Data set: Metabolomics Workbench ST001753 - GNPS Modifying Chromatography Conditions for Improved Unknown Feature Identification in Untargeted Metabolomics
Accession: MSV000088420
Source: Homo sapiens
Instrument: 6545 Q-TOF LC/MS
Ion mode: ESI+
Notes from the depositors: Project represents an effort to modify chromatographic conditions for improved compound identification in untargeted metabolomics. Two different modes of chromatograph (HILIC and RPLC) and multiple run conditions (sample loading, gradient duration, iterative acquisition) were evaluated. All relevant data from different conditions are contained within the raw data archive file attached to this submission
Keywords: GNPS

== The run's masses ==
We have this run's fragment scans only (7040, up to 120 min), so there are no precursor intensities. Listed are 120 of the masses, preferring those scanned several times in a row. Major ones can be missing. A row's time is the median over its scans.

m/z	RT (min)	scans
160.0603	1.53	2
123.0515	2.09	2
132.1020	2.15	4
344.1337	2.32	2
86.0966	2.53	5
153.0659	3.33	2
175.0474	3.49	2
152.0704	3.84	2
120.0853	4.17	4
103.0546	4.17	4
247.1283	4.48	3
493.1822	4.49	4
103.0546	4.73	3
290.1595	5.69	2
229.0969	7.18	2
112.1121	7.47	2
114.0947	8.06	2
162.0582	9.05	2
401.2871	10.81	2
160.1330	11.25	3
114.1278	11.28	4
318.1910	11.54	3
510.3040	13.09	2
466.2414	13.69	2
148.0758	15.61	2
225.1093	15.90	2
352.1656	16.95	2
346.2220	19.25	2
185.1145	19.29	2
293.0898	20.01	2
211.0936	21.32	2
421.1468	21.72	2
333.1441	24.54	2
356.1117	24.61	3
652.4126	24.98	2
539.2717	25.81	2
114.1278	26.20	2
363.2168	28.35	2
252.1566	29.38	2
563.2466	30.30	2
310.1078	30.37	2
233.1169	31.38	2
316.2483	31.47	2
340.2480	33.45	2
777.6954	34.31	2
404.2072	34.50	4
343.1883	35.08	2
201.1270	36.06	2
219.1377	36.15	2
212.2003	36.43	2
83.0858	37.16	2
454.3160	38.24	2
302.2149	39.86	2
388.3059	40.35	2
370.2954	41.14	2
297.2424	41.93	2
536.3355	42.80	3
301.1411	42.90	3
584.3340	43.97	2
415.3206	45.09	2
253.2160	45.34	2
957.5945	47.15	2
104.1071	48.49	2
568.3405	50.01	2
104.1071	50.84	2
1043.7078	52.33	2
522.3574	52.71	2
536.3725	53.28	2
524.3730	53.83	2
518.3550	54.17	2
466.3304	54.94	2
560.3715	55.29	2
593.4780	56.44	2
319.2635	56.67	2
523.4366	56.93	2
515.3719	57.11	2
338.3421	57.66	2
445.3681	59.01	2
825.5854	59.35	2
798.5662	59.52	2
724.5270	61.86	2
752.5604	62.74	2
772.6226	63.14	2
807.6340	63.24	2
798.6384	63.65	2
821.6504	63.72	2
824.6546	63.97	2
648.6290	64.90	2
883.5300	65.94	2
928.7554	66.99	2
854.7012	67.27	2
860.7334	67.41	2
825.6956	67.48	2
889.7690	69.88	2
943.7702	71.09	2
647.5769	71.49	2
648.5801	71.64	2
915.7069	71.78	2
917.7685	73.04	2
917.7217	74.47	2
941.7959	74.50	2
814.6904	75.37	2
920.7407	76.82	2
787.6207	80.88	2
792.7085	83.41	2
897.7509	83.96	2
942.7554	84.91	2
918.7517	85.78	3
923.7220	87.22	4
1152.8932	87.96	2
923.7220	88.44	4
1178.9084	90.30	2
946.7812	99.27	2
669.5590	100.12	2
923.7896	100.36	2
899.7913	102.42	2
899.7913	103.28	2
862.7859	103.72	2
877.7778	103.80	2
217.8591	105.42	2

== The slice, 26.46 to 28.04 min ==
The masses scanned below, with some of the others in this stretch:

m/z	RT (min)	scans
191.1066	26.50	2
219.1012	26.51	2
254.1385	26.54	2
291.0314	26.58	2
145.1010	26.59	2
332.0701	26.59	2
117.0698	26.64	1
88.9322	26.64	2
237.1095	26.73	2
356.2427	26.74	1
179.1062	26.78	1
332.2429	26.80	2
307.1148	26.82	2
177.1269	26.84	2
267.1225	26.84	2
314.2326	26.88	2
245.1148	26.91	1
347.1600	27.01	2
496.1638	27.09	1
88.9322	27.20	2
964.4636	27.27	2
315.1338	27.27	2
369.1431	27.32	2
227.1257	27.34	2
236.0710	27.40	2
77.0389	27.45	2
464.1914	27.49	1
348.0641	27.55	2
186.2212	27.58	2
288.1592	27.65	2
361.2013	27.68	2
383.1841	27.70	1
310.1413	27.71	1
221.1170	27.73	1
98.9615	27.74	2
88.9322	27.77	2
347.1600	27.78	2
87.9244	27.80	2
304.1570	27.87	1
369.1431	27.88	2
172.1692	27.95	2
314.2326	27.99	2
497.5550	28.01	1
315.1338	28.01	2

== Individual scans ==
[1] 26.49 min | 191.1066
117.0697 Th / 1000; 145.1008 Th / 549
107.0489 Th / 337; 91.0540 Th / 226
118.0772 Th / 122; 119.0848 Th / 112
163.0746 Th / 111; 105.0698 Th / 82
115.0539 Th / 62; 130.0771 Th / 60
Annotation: Composition C12H15O2+; not identified further. Possibly formed in the source. (p = 1.00).
Fragment ions: m/z 91.0540 C7H7+ | m/z 105.0698 C8H9+ loss of C4H6O2 | m/z 107.0489 C7H7O+ loss of C5H8O | m/z 115.0539 C9H7+ loss of C3H8O2 | m/z 117.0697 C9H9+ loss of C3H6O2 | m/z 118.0772 C9H10+• | m/z 119.0848 C9H11+ loss of C3H4O2 | m/z 145.1008 C11H13+ loss of CH2O2 | m/z 163.0746 C10H11O2+ loss of C2H4

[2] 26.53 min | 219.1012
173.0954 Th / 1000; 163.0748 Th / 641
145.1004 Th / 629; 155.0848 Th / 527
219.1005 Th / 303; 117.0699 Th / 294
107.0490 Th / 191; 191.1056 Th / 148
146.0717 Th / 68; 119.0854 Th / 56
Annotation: Composition C13H15O3+; not identified further. (p = 1.00). Likely class: Phenylpropanoic acids.
Fragment ions: m/z 107.0490 C7H7O+ | m/z 117.0699 C9H9+ | m/z 119.0854 C9H11+ | m/z 145.1004 C11H13+ loss of C2H2O3 | m/z 155.0848 C12H11+ loss of CH2O2 + H2O | m/z 163.0748 C10H11O2+ loss of C3H4O | m/z 173.0954 C12H13O+ loss of CH2O2 | m/z 191.1056 C12H15O2+ loss of CO | m/z 219.1005 precursor

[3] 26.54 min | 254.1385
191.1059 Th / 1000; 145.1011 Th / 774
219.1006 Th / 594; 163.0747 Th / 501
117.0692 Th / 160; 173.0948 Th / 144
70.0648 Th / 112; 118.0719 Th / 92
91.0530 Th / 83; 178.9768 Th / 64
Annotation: Best structure, with high confidence: Ibuprofen carboxy acid, CC(Cc1ccc(C(C)C(=O)O)cc1)C(=O)O (C13H16O4, [M+NH4]+). (p = 0.97). Likely class: Phenylpropanoic acids.
Fragment ions: m/z 117.0692 C9H9+ | m/z 145.1011 C11H13+ | m/z 163.0747 C10H11O2+ loss of C3H9NO2 | m/z 173.0948 C12H13O+ | m/z 191.1059 C12H15O2+ loss of CH5NO2 | m/z 219.1006 C13H15O3+ loss of H2O + NH3
Candidates for C13H16O4 [M+NH4]+, with the chance of each: Ibuprofen carboxy acid, CC(Cc1ccc(C(C)C(=O)O)cc1)C(=O)O, p=0.97 | not listed, p=0.03

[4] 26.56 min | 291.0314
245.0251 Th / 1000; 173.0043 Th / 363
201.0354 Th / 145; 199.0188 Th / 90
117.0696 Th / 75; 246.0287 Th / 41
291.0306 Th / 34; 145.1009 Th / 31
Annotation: Precursor loses CH2O2 to 245.0251. Small ions: 117.0696 C9H9+.

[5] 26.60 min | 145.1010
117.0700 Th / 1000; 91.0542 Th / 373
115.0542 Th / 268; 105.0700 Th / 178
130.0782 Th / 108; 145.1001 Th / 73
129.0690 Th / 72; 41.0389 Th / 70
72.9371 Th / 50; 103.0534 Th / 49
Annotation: Composition C11H13+; not identified further. (p = 1.00).
Fragment ions: m/z 41.0389 C3H5+ | m/z 91.0542 C7H7+ loss of C4H6 | m/z 103.0534 C8H7+ loss of C3H6 | m/z 105.0700 C8H9+ loss of C3H4 | m/z 115.0542 C9H7+ loss of C2H6 | m/z 117.0700 C9H9+ loss of C2H4 | m/z 129.0690 C10H9+ loss of CH4 | m/z 130.0782 C10H10+• | m/z 145.1001 precursor

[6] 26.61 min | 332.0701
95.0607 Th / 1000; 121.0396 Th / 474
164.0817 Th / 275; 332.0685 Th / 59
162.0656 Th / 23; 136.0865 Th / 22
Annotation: Neutral formula C15H13N3O4S ([M+H]+); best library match Piroxicam, SMILES CN1C(C(O)=Nc2ccccn2)=C(O)c2ccccc2S1(=O)=O. The isomer COC(=O)Nc1nc2ccc(S(=O)(=O)c3ccccc3)cc2[nH]1 fits about as well.
Fragment ions: m/z 95.0607 C5H7N2+ | m/z 121.0396 C6H5N2O+ | m/z 136.0865 C7H10N3+ | m/z 162.0656 C8H8N3O+ | m/z 164.0817 C8H10N3O+ | m/z 332.0685 precursor

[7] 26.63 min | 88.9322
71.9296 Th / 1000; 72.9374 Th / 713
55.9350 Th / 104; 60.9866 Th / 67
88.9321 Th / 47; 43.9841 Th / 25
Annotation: Reads as inorganic or metal-containing ion. (p = 0.80)

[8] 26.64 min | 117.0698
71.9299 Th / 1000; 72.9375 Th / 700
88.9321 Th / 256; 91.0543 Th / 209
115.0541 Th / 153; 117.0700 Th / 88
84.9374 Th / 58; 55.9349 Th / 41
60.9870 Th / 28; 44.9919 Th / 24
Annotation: Composition C9H9+; not identified further. Possibly formed in the source. Much of the strong signal is not assigned to this ion.

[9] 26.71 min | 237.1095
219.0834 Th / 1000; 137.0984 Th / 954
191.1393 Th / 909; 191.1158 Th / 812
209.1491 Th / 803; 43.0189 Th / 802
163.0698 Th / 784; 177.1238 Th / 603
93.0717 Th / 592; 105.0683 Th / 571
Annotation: Unassigned.

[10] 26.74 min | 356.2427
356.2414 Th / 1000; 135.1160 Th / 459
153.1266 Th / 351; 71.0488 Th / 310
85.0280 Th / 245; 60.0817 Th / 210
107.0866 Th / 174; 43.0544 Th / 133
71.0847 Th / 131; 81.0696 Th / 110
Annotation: acylcarnitine; CAR 12:2;O; C19H33NO5; [M+H]+.
Fragment ions: m/z 43.0544 C3H7+ | m/z 71.0488 C4H7O+ | m/z 71.0847 C5H11+ | m/z 81.0696 C6H9+ | m/z 85.0280 C4H5O2+ | m/z 135.1160 C10H15+ | m/z 153.1266 C10H17O+ | m/z 356.2414 precursor

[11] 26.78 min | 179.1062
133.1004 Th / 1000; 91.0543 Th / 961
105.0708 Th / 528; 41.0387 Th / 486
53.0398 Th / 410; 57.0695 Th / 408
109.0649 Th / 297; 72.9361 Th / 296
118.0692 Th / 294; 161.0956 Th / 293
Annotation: Composition C11H15O2+; not identified further. (p = 1.00).
Fragment ions: m/z 41.0387 C3H5+ | m/z 57.0695 C4H9+ | m/z 91.0543 C7H7+ loss of C4H8O2 | m/z 109.0649 C7H9O+ loss of C4H6O | m/z 133.1004 C10H13+ loss of CH2O2 | m/z 161.0956 C11H13O+ loss of H2O
Candidates, with the chance of each: Loliolide, CC1(C)CC(O)CC2(C)OC(=O)C=C12 as [M+H-H2O]+, p=0.23 | CC12CCC(=O)C=C1CCCC2=O as [M+H]+, p=0.07 | 4,7a-dimethyl-2,3,6,7-tetrahydroindene-1,5-dione, CC1=C2CCC(=O)C2(C)CCC1=O as [M+H]+, p=0.07 | not listed, p=0.63

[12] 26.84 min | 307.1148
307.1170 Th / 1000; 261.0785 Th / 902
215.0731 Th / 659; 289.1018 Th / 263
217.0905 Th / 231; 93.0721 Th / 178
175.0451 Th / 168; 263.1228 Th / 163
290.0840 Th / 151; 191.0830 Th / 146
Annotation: No annotation.

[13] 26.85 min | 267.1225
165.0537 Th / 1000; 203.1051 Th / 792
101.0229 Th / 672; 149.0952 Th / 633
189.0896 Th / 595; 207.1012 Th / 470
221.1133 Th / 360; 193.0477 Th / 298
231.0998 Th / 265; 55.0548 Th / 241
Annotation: Best ion formula, uncertain: C14H19O5+. (p = 0.79).
Fragment ions: m/z 55.0548 C4H7+ | m/z 101.0229 C4H5O3+ | m/z 149.0952 C10H13O+ | m/z 165.0537 C9H9O3+ | m/z 189.0896 C12H13O2+ loss of C2H6O3 | m/z 207.1012 C12H15O3+ loss of C2H4O2

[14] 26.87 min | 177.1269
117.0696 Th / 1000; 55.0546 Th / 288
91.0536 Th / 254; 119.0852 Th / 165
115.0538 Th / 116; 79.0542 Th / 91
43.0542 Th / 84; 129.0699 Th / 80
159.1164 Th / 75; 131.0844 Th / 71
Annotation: Composition C12H17O+; not identified further. (p = 1.00).
Fragment ions: m/z 43.0542 C3H7+ | m/z 55.0546 C4H7+ | m/z 79.0542 C6H7+ loss of C6H10O | m/z 91.0536 C7H7+ loss of C5H10O | m/z 115.0538 C9H7+ | m/z 117.0696 C9H9+ loss of C3H8O | m/z 119.0852 C9H11+ loss of C3H6O | m/z 129.0699 C10H9+ | m/z 131.0844 C10H11+ loss of C2H6O | m/z 159.1164 C12H15+ loss of H2O

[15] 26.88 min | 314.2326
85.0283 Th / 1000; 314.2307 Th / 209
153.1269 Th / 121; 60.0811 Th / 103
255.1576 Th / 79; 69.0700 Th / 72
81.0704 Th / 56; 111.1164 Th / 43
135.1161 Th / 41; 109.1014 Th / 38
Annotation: Lipid: CAR 10:1 (C17H31NO4, [M+H]+). Double-bond position and branching are not determined.
Fragment ions: m/z 60.0811 C3H10N+ | m/z 69.0700 C5H9+ | m/z 81.0704 C6H9+ | m/z 85.0283 C4H5O2+ | m/z 111.1164 C8H15+ | m/z 135.1161 C10H15+ | m/z 153.1269 C10H17O+ | m/z 255.1576 C14H23O4+ loss of C3H9N | m/z 314.2307 precursor

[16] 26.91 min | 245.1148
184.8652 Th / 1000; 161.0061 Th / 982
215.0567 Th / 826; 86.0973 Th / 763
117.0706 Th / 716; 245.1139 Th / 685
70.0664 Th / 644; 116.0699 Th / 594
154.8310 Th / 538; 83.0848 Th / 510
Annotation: Small ions: 83.0848 C6H11+.

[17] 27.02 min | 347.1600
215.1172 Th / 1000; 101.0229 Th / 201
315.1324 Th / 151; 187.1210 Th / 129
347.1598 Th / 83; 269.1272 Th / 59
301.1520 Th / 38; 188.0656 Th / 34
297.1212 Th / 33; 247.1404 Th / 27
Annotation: Ion C18H23N2O5+, likely [M+H]+ of C18H22N2O5; structure open. (p = 0.88).
Fragment ions: m/z 101.0229 C4H5O3+ | m/z 215.1172 C13H15N2O+ | m/z 269.1272 C16H17N2O2+ loss of C2H6O3 | m/z 315.1324 C17H19N2O4+ loss of CH4O | m/z 347.1598 precursor

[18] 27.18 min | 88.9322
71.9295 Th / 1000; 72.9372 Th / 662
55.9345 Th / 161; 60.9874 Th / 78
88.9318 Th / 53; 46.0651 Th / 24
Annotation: Reads as inorganic or metal-containing ion. (p = 0.80)

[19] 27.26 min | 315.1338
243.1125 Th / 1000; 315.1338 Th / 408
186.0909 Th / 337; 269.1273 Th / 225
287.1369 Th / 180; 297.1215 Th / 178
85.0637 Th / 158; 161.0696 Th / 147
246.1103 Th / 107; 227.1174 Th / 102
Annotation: Composition C17H19N2O4+; not identified further. (p = 0.98).
Fragment ions: m/z 85.0637 C5H9O+ | m/z 186.0909 C12H12NO+ | m/z 227.1174 C14H15N2O+ loss of C3H4O3 | m/z 243.1125 C14H15N2O2+ loss of C3H4O2 | m/z 269.1273 C16H17N2O2+ loss of CH2O2 | m/z 297.1215 C17H17N2O3+ loss of H2O | m/z 315.1338 precursor

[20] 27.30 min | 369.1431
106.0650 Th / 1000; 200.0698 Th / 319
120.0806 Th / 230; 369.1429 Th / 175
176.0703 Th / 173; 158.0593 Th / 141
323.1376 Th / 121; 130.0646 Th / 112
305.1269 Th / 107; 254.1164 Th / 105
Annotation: Ion C20H21N2O5+, likely [M+H]+ of C20H20N2O5; structure open. (p = 0.99). Likely class: Carboxylic acids and derivatives.
Fragment ions: m/z 106.0650 C7H8N+ | m/z 120.0806 C8H10N+ | m/z 130.0646 C9H8N+ | m/z 158.0593 C10H8NO+ | m/z 176.0703 C10H10NO2+ | m/z 200.0698 C12H10NO2+ | m/z 254.1164 C16H16NO2+ | m/z 305.1269 C19H17N2O2+ loss of CH2O2 + H2O | m/z 323.1376 C19H19N2O3+ loss of CH2O2 | m/z 369.1429 precursor
Candidates for C20H20N2O5 [M+H]+, with the chance of each: O=C(O)CC(N=Cc1ccccc1)C(=O)NC(Cc1ccccc1)C(=O)O (in silico), p=0.13 | O=C(O)CC1NC(c2ccccc2)N(C(Cc2ccccc2)C(=O)O)C1=O (in silico), p=0.05 | not listed, p=0.82

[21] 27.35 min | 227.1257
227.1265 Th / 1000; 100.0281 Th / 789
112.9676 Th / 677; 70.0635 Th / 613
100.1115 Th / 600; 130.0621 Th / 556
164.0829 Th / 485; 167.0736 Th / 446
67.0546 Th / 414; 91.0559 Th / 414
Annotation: No annotation.

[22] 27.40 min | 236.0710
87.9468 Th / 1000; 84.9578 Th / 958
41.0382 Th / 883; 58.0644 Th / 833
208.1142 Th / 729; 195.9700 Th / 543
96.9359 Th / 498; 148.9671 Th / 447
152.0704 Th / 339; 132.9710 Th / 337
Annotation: Small ions: 58.0644 C3H8N+, 41.0382 C3H5+.

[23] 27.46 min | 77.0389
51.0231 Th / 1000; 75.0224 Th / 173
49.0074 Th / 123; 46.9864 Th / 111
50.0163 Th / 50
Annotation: Best ion formula, uncertain: C6H5+. (p = 0.81).
Fragment ions: m/z 49.0074 C4H+ loss of C2H4 | m/z 51.0231 C4H3+ loss of C2H2

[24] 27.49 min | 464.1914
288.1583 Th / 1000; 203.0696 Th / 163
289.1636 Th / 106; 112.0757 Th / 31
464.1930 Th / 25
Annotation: Ion C23H30NO9+, likely [M+H]+ of C23H29NO9; structure open. (p = 0.96). Likely class: Organooxygen compounds.
Fragment ions: m/z 203.0696 C12H11O3+ | m/z 288.1583 C17H22NO3+ | m/z 464.1930 precursor
Candidates for C23H29NO9 [M+H]+, with the chance of each: COc1cc(C=CC=CC(=O)N2CCCCC2)ccc1OC1OC(C(=O)O)C(O)C(O)C1O (in silico), p=0.21 | COc1ccc(C=CC=CC(=O)N2CCCCC2)cc1OC1OC(C(=O)O)C(O)C(O)C1O (in silico), p=0.03 | not listed, p=0.76

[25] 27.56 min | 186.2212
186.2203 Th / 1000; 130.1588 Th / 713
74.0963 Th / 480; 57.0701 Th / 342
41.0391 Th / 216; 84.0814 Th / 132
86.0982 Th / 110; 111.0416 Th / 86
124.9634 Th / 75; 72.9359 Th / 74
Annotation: Best ion formula, uncertain: C12H28N+. This spectrum alone may not be enough to confirm it. (p = 0.84).
Fragment ions: m/z 41.0391 C3H5+ | m/z 57.0701 C4H9+ | m/z 74.0963 C4H12N+ | m/z 130.1588 C8H20N+ loss of C4H8 | m/z 186.2203 precursor

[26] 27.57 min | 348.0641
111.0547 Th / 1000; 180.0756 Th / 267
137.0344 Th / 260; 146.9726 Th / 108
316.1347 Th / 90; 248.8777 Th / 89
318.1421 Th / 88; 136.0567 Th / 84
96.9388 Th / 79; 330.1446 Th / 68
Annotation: Ion C15H14N3O5S+, likely [M+H]+ of C15H13N3O5S; structure open. (p = 0.98). Likely class: Benzothiazines.
Fragment ions: m/z 111.0547 C5H7N2O+ | m/z 137.0344 C6H5N2O2+ | m/z 180.0756 C8H10N3O2+
Candidates for C15H13N3O5S [M+H]+, with the chance of each: 5'-Hydroxypiroxicam, CN1C(C(=O)Nc2ccc(O)cn2)=C(O)c2ccccc2S1(=O)=O, p=0.47 | CN1C(C(=O)Nc2cc(=O)cc[nH]2)=C(O)c2ccccc2S1(=O)=O, p=0.04 | CN1C(C(=O)Nc2cccc(=O)[nH]2)=C(O)c2ccccc2S1(=O)=O, p=0.04 | CN1C(C(=O)Nc2ncccc2O)=C(O)c2ccccc2S1(=O)=O, p=0.03 | not listed, p=0.42

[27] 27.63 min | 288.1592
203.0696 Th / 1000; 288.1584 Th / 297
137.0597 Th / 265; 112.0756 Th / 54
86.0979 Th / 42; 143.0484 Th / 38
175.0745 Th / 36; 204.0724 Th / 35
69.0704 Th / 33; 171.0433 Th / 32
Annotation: Composition C17H22NO3+; not identified further. (p = 1.00). Likely class: Phenols.
Fragment ions: m/z 112.0756 C6H10NO+ | m/z 137.0597 C8H9O2+ | m/z 203.0696 C12H11O3+ loss of C5H11N | m/z 288.1584 precursor

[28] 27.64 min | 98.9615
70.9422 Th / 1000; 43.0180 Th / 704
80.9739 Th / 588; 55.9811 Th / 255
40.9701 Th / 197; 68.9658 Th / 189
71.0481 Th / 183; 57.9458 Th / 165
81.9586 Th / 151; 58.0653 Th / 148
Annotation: Reads as inorganic or metal-containing ion. (p = 0.80)

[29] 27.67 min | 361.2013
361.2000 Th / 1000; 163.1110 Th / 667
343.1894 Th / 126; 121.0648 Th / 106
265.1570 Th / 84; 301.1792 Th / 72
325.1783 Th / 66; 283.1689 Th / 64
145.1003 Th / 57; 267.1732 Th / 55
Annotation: [M+H]+, C21H28O5, CC12CCC(=O)C=C1CCC1C2C(=O)CC2(C)C1CCC2(O)C(=O)CO, Cortisone [level 2]. Class: Lipids and lipid-like molecules > Steroids and steroid derivatives.
Fragment ions: m/z 121.0648 C8H9O+ | m/z 145.1003 C11H13+ | m/z 163.1110 C11H15O+ | m/z 265.1570 C19H21O+ | m/z 267.1732 C19H23O+ loss of C2H6O4 | m/z 283.1689 C19H23O2+ loss of C2H6O3 | m/z 301.1792 C19H25O3+ (piece *C1(O)CCC2C3CCC4=CC(=O)CCC4(C)C3C(=O)CC21C) | m/z 325.1783 C21H25O3+ loss of 2 H2O | m/z 343.1894 C21H27O4+ loss of H2O | m/z 361.2000 precursor

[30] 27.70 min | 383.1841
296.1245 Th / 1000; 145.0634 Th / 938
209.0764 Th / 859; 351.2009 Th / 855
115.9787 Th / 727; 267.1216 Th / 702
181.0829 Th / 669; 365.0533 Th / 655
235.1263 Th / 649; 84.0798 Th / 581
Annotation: Appears at about the same time as scan 29, and together they fit one molecule, C21H28O5, as [M+H]+ there and [M+Na]+ here. Going by this scan only: No confident match or formula.

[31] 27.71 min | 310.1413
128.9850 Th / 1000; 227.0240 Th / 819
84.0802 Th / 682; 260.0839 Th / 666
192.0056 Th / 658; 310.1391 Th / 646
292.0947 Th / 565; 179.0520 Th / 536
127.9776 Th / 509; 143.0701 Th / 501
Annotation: Composition C17H21NNaO3+; not identified further. Another ion of the same compound would help confirm this. Much of the strong signal is not assigned to this ion.

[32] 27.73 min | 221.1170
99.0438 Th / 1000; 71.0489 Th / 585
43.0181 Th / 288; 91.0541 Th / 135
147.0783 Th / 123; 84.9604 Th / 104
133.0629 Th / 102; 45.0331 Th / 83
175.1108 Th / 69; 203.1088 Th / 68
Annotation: Ion C13H17O3+, likely [M+H]+ of C13H16O3; structure open. (p = 0.92).
Fragment ions: m/z 43.0181 C2H3O+ | m/z 45.0331 C2H5O+ | m/z 71.0489 C4H7O+ | m/z 91.0541 C7H7+ | m/z 99.0438 C5H7O2+ | m/z 175.1108 C12H15O+ loss of CH2O2

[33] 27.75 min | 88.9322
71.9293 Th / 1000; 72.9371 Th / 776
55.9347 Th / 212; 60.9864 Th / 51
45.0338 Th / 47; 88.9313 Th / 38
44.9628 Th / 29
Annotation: Reads as inorganic or metal-containing ion. (p = 0.80)

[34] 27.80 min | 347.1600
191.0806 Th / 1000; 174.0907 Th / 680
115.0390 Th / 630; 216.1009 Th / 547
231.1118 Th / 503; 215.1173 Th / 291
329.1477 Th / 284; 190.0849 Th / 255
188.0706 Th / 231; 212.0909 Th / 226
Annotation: Best ion formula, uncertain: C18H23N2O5+. (p = 0.75).
Fragment ions: m/z 115.0390 C5H7O3+ | m/z 174.0907 C11H12NO+ | m/z 188.0706 C11H10NO2+ | m/z 190.0849 C11H12NO2+ | m/z 191.0806 C10H11N2O2+ | m/z 212.0909 C10H14NO4+ | m/z 215.1173 C13H15N2O+ | m/z 216.1009 C13H14NO2+ | m/z 231.1118 C13H15N2O2+ | m/z 329.1477 C18H21N2O4+ loss of H2O

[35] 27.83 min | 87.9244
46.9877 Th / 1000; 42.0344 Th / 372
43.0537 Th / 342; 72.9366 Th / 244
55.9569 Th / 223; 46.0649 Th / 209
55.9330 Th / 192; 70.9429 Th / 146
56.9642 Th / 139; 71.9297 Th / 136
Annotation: Reads as inorganic or metal-containing ion. (p = 0.80)

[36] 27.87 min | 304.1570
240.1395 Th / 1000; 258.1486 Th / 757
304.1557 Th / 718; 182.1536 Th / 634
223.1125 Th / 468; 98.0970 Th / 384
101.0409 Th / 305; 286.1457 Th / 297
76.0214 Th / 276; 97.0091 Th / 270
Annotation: Precursor loses H2O to 286.1457, CH2O2 + H2O to 240.1395. Small ions: 98.0970 C6H12N+.

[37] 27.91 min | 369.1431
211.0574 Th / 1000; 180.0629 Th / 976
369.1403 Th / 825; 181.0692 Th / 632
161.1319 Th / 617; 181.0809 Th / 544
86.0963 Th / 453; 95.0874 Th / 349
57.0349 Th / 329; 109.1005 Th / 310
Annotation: Small ions: 161.1319 C12H17+, 109.1005 C8H13+, 86.0963 C5H12N+.

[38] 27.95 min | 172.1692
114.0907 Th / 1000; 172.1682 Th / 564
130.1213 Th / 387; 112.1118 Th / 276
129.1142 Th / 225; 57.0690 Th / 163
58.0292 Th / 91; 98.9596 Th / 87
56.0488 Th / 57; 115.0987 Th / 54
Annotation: Tentatively WS-23, CNC(=O)C(C)(C(C)C)C(C)C (C10H21NO, [M+H]+). (p = 0.65).
Fragment ions: m/z 56.0488 C3H6N+ | m/z 57.0690 C4H9+ | m/z 58.0292 C2H4NO+ | m/z 112.1118 C7H14N+ loss of C3H8O | m/z 114.0907 C6H12NO+ loss of C4H10 | m/z 172.1682 precursor
Candidates for C10H21NO [M+H]+, with the chance of each: WS-23, CNC(=O)C(C)(C(C)C)C(C)C, p=0.65 | CCC(CC)(C(=O)NC)C(C)C (in silico), p=0.03 | not listed, p=0.32

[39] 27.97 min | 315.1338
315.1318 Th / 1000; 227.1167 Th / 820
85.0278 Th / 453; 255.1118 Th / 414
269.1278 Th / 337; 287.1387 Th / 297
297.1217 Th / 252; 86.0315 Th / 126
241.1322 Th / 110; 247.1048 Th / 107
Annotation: Ion C17H19N2O4+, likely [M+H]+ of C17H18N2O4; structure open. (p = 0.73).
Fragment ions: m/z 85.0278 C4H5O2+ | m/z 227.1167 C14H15N2O+ loss of C3H4O3 | m/z 241.1322 C15H17N2O+ loss of C2H2O3 | m/z 255.1118 C15H15N2O2+ loss of C2H4O2 | m/z 269.1278 C16H17N2O2+ loss of CH2O2 | m/z 287.1387 C16H19N2O3+ loss of CO | m/z 297.1217 C17H17N2O3+ loss of H2O | m/z 315.1318 precursor
Candidates for C17H18N2O4 [M+H]+, with the chance of each: C=CC1=C(C)C(=O)NC1=Cc1[nH]c(C=O)c(CCC(=O)O)c1C, p=0.28 | C=CC1=C(C)C(=Cc2[nH]c(C=O)c(CCC(=O)O)c2C)NC1=O, p=0.07 | not listed, p=0.65

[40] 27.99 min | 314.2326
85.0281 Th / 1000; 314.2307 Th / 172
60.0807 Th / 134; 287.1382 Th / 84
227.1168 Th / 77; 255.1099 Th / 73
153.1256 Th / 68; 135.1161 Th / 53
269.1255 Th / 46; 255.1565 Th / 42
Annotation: Lipid: CAR 10:1 (C17H31NO4, [M+H]+).
Fragment ions: m/z 60.0807 C3H10N+ | m/z 85.0281 C4H5O2+ | m/z 135.1161 C10H15+ | m/z 314.2307 precursor

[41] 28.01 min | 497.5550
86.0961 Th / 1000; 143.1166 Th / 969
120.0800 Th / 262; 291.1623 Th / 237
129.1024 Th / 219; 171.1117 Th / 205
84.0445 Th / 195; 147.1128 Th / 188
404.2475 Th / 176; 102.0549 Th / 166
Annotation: Small ions: 147.1128 C6H15N2O2+, 129.1024 C6H13N2O+, 120.0800 C8H10N+, 102.0549 C4H8NO2+, 86.0961 C5H12N+, 84.0445 C4H6NO+.

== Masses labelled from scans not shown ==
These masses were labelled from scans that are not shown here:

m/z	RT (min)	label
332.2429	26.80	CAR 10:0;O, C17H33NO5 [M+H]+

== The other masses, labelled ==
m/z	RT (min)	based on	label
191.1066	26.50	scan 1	C12H15O2+
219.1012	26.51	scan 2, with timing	probably [M+H-H2O]+ of the molecule that gives 254.1385 (Ibuprofen carboxy acid)
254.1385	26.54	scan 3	Ibuprofen carboxy acid, C13H16O4 [M+NH4]+
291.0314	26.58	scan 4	not assigned
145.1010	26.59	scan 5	C11H13+
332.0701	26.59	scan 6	putatively Piroxicam or an isomer, C15H13N3O4S [M+H]+
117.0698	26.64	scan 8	probably C9H9+ (the spectrum may be mixed)
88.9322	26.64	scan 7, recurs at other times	probably an inorganic or metal-containing ion (perhaps background, or a peak's tail)
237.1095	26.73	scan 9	not assigned
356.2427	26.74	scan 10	CAR 12:2;O, C19H33NO5 [M+H]+
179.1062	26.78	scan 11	C11H15O2+
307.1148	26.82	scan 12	not assigned
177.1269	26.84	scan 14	C12H17O+
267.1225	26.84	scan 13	tentatively C14H19O5+
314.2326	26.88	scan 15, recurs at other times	CAR 10:1, C17H31NO4 [M+H]+ (perhaps background, or a peak's tail)
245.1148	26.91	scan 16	not assigned
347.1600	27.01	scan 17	probably C18H22N2O5 [M+H]+
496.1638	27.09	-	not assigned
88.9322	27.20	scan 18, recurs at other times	probably an inorganic or metal-containing ion (perhaps background, or a peak's tail)
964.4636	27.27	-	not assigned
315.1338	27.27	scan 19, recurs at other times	C17H19N2O4+ (perhaps background, or a peak's tail)
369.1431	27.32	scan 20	probably C20H20N2O5 [M+H]+
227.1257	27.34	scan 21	not assigned
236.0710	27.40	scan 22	not assigned
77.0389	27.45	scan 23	tentatively C6H5+
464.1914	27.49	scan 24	probably C23H29NO9 [M+H]+
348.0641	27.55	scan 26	probably C15H13N3O5S [M+H]+
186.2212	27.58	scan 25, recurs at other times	tentatively C12H28N+ (perhaps background, or a peak's tail)
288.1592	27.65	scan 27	C17H22NO3+
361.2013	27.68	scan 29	putatively Cortisone, C21H28O5 [M+H]+
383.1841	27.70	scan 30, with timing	probably [M+Na]+ of the molecule that gives 361.2013 (putatively Cortisone)
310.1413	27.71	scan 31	probably C17H21NNaO3+ (the spectrum may be mixed)
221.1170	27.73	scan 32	probably C13H16O3 [M+H]+
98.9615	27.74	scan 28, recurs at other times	probably an inorganic or metal-containing ion (perhaps background, or a peak's tail)
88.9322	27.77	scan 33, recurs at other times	probably an inorganic or metal-containing ion (perhaps background, or a peak's tail)
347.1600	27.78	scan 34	tentatively C18H23N2O5+
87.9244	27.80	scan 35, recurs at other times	probably an inorganic or metal-containing ion (perhaps background, or a peak's tail)
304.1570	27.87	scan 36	not assigned
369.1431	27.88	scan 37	not assigned
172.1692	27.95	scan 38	tentatively WS-23, C10H21NO [M+H]+, usually a lab contaminant
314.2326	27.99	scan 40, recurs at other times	CAR 10:1, C17H31NO4 [M+H]+ (perhaps background, or a peak's tail)
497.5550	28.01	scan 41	not assigned
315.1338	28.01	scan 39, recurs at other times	probably C17H18N2O4 [M+H]+ (perhaps background, or a peak's tail)

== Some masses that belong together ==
- At 26.54 min, 2 masses probably come from one molecule, Ibuprofen carboxy acid (C13H16O4): 254.1385 [M+NH4]+ and 219.1012 [M+H-H2O]+.
- At 27.68 min, 2 masses probably come from one molecule, putatively Cortisone (C21H28O5): 361.2013 [M+H]+ and 383.1841 [M+Na]+.